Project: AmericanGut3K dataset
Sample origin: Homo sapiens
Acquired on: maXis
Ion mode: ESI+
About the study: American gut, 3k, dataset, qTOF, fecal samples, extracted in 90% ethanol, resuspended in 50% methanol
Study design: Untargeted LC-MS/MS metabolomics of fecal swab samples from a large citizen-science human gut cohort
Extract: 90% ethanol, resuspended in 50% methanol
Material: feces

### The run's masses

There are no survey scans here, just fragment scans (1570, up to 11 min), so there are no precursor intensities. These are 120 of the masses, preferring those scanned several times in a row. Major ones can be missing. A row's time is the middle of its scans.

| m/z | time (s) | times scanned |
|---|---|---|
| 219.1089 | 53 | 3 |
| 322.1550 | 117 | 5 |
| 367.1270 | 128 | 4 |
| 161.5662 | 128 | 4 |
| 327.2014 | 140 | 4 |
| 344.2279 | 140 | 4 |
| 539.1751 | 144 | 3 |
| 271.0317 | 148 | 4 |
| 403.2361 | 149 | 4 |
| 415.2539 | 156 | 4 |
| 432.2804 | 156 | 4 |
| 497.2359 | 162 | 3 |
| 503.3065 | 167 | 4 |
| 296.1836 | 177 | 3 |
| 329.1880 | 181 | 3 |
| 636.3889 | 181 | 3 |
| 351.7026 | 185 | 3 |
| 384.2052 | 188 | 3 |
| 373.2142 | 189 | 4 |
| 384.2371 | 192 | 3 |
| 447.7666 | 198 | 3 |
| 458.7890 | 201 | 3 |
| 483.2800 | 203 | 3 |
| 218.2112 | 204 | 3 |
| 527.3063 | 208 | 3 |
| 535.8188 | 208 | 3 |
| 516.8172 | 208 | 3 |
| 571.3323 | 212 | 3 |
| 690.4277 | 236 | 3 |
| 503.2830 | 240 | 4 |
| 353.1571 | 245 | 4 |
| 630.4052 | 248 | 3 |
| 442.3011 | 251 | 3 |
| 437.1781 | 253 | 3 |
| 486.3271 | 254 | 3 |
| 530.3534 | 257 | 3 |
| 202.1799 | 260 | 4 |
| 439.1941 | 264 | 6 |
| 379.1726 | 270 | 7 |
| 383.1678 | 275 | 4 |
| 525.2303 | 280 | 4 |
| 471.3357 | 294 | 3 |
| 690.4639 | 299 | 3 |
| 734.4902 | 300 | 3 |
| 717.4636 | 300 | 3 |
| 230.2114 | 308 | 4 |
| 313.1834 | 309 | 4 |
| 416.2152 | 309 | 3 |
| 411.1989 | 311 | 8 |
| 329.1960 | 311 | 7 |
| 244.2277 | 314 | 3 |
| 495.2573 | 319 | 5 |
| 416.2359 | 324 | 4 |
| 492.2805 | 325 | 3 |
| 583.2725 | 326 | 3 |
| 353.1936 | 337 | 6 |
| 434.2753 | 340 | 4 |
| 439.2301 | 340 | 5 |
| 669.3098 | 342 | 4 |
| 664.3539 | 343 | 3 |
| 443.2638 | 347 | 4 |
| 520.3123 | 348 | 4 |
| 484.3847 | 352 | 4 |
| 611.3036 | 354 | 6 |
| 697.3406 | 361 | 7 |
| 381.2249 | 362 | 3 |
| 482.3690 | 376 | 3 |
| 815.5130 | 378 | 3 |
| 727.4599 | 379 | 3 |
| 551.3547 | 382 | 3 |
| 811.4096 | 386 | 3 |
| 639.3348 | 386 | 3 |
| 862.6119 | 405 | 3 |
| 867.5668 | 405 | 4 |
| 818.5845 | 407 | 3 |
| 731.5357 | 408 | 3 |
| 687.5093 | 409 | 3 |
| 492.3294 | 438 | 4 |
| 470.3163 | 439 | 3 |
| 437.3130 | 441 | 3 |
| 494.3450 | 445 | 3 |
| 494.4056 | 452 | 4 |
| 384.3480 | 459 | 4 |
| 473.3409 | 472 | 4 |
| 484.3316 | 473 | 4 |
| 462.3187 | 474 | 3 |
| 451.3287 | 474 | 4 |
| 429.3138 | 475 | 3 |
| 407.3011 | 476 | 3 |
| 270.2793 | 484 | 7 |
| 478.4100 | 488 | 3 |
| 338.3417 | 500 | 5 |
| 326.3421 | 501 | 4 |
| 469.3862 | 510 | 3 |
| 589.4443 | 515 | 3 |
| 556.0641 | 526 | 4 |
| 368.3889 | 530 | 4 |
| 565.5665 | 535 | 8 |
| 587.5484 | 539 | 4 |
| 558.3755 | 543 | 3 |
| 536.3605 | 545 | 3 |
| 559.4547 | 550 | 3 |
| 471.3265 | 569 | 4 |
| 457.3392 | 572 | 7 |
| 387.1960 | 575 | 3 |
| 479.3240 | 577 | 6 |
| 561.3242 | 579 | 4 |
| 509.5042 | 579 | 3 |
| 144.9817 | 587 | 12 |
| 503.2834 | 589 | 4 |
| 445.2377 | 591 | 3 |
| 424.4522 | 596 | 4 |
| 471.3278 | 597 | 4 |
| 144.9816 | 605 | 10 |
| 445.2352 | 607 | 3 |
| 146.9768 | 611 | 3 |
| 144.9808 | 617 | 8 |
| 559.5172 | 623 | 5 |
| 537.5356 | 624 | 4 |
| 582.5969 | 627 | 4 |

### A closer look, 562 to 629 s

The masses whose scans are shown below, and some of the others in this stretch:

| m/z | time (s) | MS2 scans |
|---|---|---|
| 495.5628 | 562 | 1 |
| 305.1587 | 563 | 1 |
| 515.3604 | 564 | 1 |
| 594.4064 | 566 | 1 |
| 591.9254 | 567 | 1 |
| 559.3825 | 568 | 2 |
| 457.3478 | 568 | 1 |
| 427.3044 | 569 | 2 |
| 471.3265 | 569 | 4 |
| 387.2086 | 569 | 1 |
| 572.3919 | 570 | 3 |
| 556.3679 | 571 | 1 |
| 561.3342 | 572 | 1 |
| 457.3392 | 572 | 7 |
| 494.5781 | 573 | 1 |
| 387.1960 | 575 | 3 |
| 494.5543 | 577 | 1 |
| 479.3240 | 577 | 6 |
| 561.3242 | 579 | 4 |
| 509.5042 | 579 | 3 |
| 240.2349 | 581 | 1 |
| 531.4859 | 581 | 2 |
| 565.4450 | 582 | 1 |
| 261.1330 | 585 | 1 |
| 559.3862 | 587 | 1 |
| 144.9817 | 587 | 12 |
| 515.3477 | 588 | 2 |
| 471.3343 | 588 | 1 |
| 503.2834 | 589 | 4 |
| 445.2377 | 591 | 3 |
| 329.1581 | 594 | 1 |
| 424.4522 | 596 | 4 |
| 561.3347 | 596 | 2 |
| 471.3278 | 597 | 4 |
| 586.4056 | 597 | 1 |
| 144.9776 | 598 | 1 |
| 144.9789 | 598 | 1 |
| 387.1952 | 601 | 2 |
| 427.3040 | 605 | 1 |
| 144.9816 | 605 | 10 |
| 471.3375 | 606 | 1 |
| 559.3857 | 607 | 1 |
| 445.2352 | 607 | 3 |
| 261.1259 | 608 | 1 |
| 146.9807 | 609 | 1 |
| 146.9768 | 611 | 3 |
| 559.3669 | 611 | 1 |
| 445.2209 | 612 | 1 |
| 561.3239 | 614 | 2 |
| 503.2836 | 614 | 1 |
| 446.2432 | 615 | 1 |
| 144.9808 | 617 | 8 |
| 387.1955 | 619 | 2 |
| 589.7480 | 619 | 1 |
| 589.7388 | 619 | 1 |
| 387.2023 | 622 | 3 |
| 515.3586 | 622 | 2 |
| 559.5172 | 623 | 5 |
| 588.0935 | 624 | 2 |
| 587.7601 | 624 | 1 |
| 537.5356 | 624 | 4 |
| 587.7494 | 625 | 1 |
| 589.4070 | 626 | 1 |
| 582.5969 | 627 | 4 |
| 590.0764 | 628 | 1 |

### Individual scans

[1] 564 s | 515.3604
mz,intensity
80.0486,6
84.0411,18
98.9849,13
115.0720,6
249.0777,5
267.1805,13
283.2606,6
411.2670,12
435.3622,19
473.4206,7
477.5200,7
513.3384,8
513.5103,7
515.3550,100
Small ions: 80.0486 C5H6N+.

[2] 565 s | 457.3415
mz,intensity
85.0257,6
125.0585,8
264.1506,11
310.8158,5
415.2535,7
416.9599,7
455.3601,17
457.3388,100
Ion formula probably C28H45N2O3+. A better scan would help confirm this.

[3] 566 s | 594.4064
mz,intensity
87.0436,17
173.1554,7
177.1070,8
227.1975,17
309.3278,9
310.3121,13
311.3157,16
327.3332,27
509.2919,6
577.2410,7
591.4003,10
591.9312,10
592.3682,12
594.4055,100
Small ions: 87.0436 C4H7O2+.

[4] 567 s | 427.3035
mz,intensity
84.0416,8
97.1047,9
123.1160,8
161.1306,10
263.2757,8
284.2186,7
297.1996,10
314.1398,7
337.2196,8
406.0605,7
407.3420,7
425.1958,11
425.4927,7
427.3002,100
Ion formula probably C22H44NaO6+. A better scan would help confirm this.

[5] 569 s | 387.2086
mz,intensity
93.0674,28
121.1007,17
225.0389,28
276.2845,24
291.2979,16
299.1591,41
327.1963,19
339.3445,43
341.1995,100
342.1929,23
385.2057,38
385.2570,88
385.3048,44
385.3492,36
Ion formula probably C22H31N2O2S+. A better scan would help confirm this.

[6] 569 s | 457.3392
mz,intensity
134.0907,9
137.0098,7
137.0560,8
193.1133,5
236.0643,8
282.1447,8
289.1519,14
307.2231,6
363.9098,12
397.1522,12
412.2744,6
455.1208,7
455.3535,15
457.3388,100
Ion formula probably C28H45N2O3+. A better scan would help confirm this.

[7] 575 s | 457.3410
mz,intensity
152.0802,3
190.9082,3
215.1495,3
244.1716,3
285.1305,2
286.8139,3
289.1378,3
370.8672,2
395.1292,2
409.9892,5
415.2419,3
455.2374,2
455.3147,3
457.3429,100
Ion formula probably C28H45N2O3+. A better scan would help confirm this.

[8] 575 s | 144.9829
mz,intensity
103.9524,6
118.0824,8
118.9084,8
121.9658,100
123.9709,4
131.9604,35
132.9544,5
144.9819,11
Likely inorganic or metal-containing ion.

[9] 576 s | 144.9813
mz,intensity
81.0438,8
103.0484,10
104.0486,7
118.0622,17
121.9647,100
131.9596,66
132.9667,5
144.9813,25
Likely inorganic or metal-containing ion.

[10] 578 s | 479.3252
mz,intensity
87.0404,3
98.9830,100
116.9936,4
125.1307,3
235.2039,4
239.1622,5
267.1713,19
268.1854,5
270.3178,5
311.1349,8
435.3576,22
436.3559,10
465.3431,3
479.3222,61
Ion formula probably C28H44N2NaO3+. Another ion of the same compound would help confirm this.
Annotated peaks:
311.1349 C16H20N2NaO3+
479.3222 C28H44N2NaO3+ (precursor)

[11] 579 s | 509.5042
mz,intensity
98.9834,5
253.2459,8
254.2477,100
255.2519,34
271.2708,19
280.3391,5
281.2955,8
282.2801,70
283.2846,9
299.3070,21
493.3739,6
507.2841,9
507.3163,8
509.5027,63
Ion formula probably C32H65N2O2+. A better scan would help confirm this.
Chance of each structure for C32H64N2O2 [M+H]+:
9% N-[2-(tetradecanoylamino)ethyl]hexadecanamide, CCCCCCCCCCCCCCCC(=O)NCCNC(=O)CCCCCCCCCCCCC
3% N-[4-(tetradecanoylamino)butyl]tetradecanamide, CCCCCCCCCCCCCC(=O)NCCCCNC(=O)CCCCCCCCCCCCC
88% something else
Annotated peaks:
254.2477 C16H32NO+
281.2955 C18H37N2+
282.2801 C18H36NO+
299.3070 C18H39N2O+
509.5027 C32H65N2O2+ (precursor)

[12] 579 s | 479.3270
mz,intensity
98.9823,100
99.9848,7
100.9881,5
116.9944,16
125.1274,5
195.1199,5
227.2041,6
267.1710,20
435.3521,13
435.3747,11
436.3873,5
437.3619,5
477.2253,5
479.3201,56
Ion formula probably C28H44N2NaO3+. Another ion of the same compound would help confirm this. Much of the strong signal is not assigned to this ion.

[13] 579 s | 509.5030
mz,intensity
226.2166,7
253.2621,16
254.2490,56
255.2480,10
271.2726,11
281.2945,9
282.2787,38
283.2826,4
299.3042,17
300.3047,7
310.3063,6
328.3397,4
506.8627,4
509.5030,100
Ion formula probably C32H65N2O2+. A better scan would help confirm this.
Chance of each structure for C32H64N2O2 [M+H]+:
9% N-[2-(tetradecanoylamino)ethyl]hexadecanamide, CCCCCCCCCCCCCCCC(=O)NCCNC(=O)CCCCCCCCCCCCC
3% N-[4-(tetradecanoylamino)butyl]tetradecanamide, CCCCCCCCCCCCCC(=O)NCCCCNC(=O)CCCCCCCCCCCCC
88% something else
Annotated peaks:
226.2166 C14H28NO+
253.2621 C16H33N2+
271.2726 C16H35N2O+
281.2945 C18H37N2+
282.2787 C18H36NO+
299.3042 C18H39N2O+
509.5030 C32H65N2O2+ (precursor)

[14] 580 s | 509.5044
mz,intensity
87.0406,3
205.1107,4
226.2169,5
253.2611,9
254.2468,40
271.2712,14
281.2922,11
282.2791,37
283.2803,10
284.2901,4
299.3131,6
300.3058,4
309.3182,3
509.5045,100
Ion formula probably C32H65N2O2+.
Chance of each structure for C32H64N2O2 [M+H]+:
13% 2-(hexadecanoylamino)hexadecanamide, CCCCCCCCCCCCCCCC(=O)NC(CCCCCCCCCCCCCC)C(N)=O
6% N-[2-(tetradecanoylamino)ethyl]hexadecanamide, CCCCCCCCCCCCCCCC(=O)NCCNC(=O)CCCCCCCCCCCCC
81% something else
Annotated peaks:
226.2169 C14H28NO+
254.2468 C16H32NO+
282.2791 C18H36NO+
509.5045 C32H65N2O2+ (precursor)

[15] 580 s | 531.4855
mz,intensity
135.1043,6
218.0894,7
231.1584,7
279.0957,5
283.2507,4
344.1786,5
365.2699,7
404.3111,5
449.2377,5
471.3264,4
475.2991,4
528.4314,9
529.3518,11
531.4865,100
Ion formula probably C32H64N2NaO2+. Another ion of the same compound would help confirm this.

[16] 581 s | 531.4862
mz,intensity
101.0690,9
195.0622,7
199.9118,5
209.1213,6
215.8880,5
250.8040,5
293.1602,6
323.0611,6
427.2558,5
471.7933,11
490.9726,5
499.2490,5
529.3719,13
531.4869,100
Ion formula probably C32H64N2NaO2+. Another ion of the same compound would help confirm this.

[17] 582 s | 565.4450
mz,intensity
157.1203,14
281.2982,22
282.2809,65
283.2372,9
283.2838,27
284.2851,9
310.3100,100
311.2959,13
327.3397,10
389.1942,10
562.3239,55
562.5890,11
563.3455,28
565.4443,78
Ion formula probably C32H62NaO6+. Another ion of the same compound would help confirm this. Much of the strong signal is not assigned to this ion.

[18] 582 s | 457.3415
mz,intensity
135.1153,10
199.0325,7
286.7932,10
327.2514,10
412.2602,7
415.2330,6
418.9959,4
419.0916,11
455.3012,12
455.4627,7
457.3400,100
Ion formula probably C28H45N2O3+. A better scan would help confirm this.

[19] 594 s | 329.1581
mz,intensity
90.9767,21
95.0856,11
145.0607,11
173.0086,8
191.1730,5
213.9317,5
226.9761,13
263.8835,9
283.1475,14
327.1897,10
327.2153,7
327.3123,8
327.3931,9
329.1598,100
Small ions: 173.0086 C6H5O6+, 95.0856 C7H11+.

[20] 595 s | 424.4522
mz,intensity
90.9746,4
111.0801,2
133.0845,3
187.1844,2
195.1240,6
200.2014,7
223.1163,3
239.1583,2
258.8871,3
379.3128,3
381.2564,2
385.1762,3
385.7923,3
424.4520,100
Ion formula probably C28H58NO+. A better scan would help confirm this.

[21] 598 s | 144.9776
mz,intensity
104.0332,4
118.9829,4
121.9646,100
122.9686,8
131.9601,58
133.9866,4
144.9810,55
Likely inorganic or metal-containing ion.

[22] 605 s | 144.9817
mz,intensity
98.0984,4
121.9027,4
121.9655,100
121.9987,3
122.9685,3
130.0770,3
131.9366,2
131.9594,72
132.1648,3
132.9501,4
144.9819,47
Likely inorganic or metal-containing ion.

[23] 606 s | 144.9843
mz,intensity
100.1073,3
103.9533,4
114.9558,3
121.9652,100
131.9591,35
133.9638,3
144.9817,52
Likely inorganic or metal-containing ion. A better scan would help confirm this.

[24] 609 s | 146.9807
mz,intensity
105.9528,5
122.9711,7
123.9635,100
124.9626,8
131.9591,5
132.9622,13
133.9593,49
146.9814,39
Likely inorganic or metal-containing ion.

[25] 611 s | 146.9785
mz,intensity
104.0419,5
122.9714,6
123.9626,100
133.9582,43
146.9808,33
Likely inorganic or metal-containing ion.

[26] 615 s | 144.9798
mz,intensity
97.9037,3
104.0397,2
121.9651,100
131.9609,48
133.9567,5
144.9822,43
Likely inorganic or metal-containing ion.

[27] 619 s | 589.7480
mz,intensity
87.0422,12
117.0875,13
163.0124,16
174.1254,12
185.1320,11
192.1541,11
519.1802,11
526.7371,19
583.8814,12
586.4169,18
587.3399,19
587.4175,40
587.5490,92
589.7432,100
Unknown.

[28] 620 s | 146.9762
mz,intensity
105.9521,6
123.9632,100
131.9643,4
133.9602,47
Likely inorganic or metal-containing ion. A better scan would help confirm this.

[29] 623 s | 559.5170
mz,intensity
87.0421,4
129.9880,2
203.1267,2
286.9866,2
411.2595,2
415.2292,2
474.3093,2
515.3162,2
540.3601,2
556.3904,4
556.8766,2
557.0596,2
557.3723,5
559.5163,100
Ion formula probably C34H68N2NaO2+. Another ion of the same compound would help confirm this.

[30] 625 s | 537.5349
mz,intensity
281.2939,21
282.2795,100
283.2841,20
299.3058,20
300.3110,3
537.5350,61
[M+H]+ of C34H68N2O2; a weak lead is N-[2-(hexadecanoylamino)ethyl]hexadecanamide, CCCCCCCCCCCCCCCC(=O)NCCNC(=O)CCCCCCCCCCCCCCC or something close to it. Class: Fatty Acyls.
Annotated peaks:
281.2939 C18H37N2+
282.2795 C18H36NO+
299.3058 C18H39N2O+
537.5350 C34H69N2O2+ (precursor)

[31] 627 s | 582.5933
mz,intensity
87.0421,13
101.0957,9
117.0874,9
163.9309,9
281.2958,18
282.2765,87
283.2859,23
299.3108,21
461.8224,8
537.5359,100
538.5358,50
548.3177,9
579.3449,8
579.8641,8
Ion formula probably C36H76N3O2+. A better scan would help confirm this.

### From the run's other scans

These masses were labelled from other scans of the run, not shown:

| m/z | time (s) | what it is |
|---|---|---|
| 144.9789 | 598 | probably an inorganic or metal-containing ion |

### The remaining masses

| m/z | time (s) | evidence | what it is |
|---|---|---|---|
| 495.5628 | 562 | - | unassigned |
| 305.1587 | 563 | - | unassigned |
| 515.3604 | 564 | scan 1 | unassigned |
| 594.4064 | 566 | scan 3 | unassigned |
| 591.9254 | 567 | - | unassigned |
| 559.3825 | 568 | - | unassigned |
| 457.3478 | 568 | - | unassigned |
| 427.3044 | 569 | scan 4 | tentatively C22H44NaO6+ |
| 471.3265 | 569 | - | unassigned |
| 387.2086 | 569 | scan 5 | tentatively C22H31N2O2S+ |
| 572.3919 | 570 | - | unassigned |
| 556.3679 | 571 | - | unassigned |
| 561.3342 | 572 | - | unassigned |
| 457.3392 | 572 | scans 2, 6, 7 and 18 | tentatively C28H45N2O3+ |
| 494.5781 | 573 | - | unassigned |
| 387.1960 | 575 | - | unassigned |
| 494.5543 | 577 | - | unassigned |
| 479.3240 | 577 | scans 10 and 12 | tentatively C28H44N2NaO3+ |
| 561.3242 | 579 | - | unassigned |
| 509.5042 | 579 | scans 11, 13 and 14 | tentatively C32H65N2O2+ |
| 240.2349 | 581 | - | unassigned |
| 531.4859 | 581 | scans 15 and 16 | tentatively C32H64N2NaO2+ |
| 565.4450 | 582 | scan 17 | tentatively C32H62NaO6+ (the spectrum may be mixed) |
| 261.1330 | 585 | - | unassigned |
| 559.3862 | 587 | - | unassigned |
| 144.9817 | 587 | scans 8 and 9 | probably an inorganic or metal-containing ion |
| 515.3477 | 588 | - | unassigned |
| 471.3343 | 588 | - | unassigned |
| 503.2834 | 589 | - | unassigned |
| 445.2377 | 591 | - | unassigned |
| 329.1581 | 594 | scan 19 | unassigned |
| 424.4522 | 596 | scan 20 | tentatively C28H58NO+ |
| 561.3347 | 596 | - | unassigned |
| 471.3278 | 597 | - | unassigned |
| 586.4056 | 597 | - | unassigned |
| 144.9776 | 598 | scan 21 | probably an inorganic or metal-containing ion |
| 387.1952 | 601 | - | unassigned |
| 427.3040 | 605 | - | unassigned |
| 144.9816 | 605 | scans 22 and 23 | probably an inorganic or metal-containing ion |
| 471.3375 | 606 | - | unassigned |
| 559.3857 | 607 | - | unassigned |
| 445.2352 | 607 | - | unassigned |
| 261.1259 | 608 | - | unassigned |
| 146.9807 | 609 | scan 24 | probably an inorganic or metal-containing ion |
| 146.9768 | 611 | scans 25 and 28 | probably an inorganic or metal-containing ion |
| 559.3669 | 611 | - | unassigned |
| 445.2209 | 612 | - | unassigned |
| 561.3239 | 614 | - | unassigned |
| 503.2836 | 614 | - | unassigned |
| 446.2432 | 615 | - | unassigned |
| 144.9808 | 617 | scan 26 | probably an inorganic or metal-containing ion |
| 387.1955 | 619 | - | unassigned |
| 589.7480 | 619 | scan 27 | unassigned |
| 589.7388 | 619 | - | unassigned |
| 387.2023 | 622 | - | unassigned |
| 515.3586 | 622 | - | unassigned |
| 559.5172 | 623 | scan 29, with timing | probably [M+Na]+ of the molecule that gives 537.5356 (tentatively N-[2-(hexadecanoylamino)ethyl]hexadecanamide or an isomer), usually a lab contaminant |
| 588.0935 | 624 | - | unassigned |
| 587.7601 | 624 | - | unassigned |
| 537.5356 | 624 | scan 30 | tentatively N-[2-(hexadecanoylamino)ethyl]hexadecanamide or an isomer, C34H68N2O2 [M+H]+, usually a lab contaminant |
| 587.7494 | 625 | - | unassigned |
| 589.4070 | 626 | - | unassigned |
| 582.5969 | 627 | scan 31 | tentatively C36H76N3O2+ |
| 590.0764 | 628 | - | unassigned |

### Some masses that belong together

- At 624 s, 2 masses probably come from one molecule, tentatively N-[2-(hexadecanoylamino)ethyl]hexadecanamide or an isomer (C34H68N2O2), usually a lab contaminant: 537.5356 [M+H]+ and 559.5172 [M+Na]+.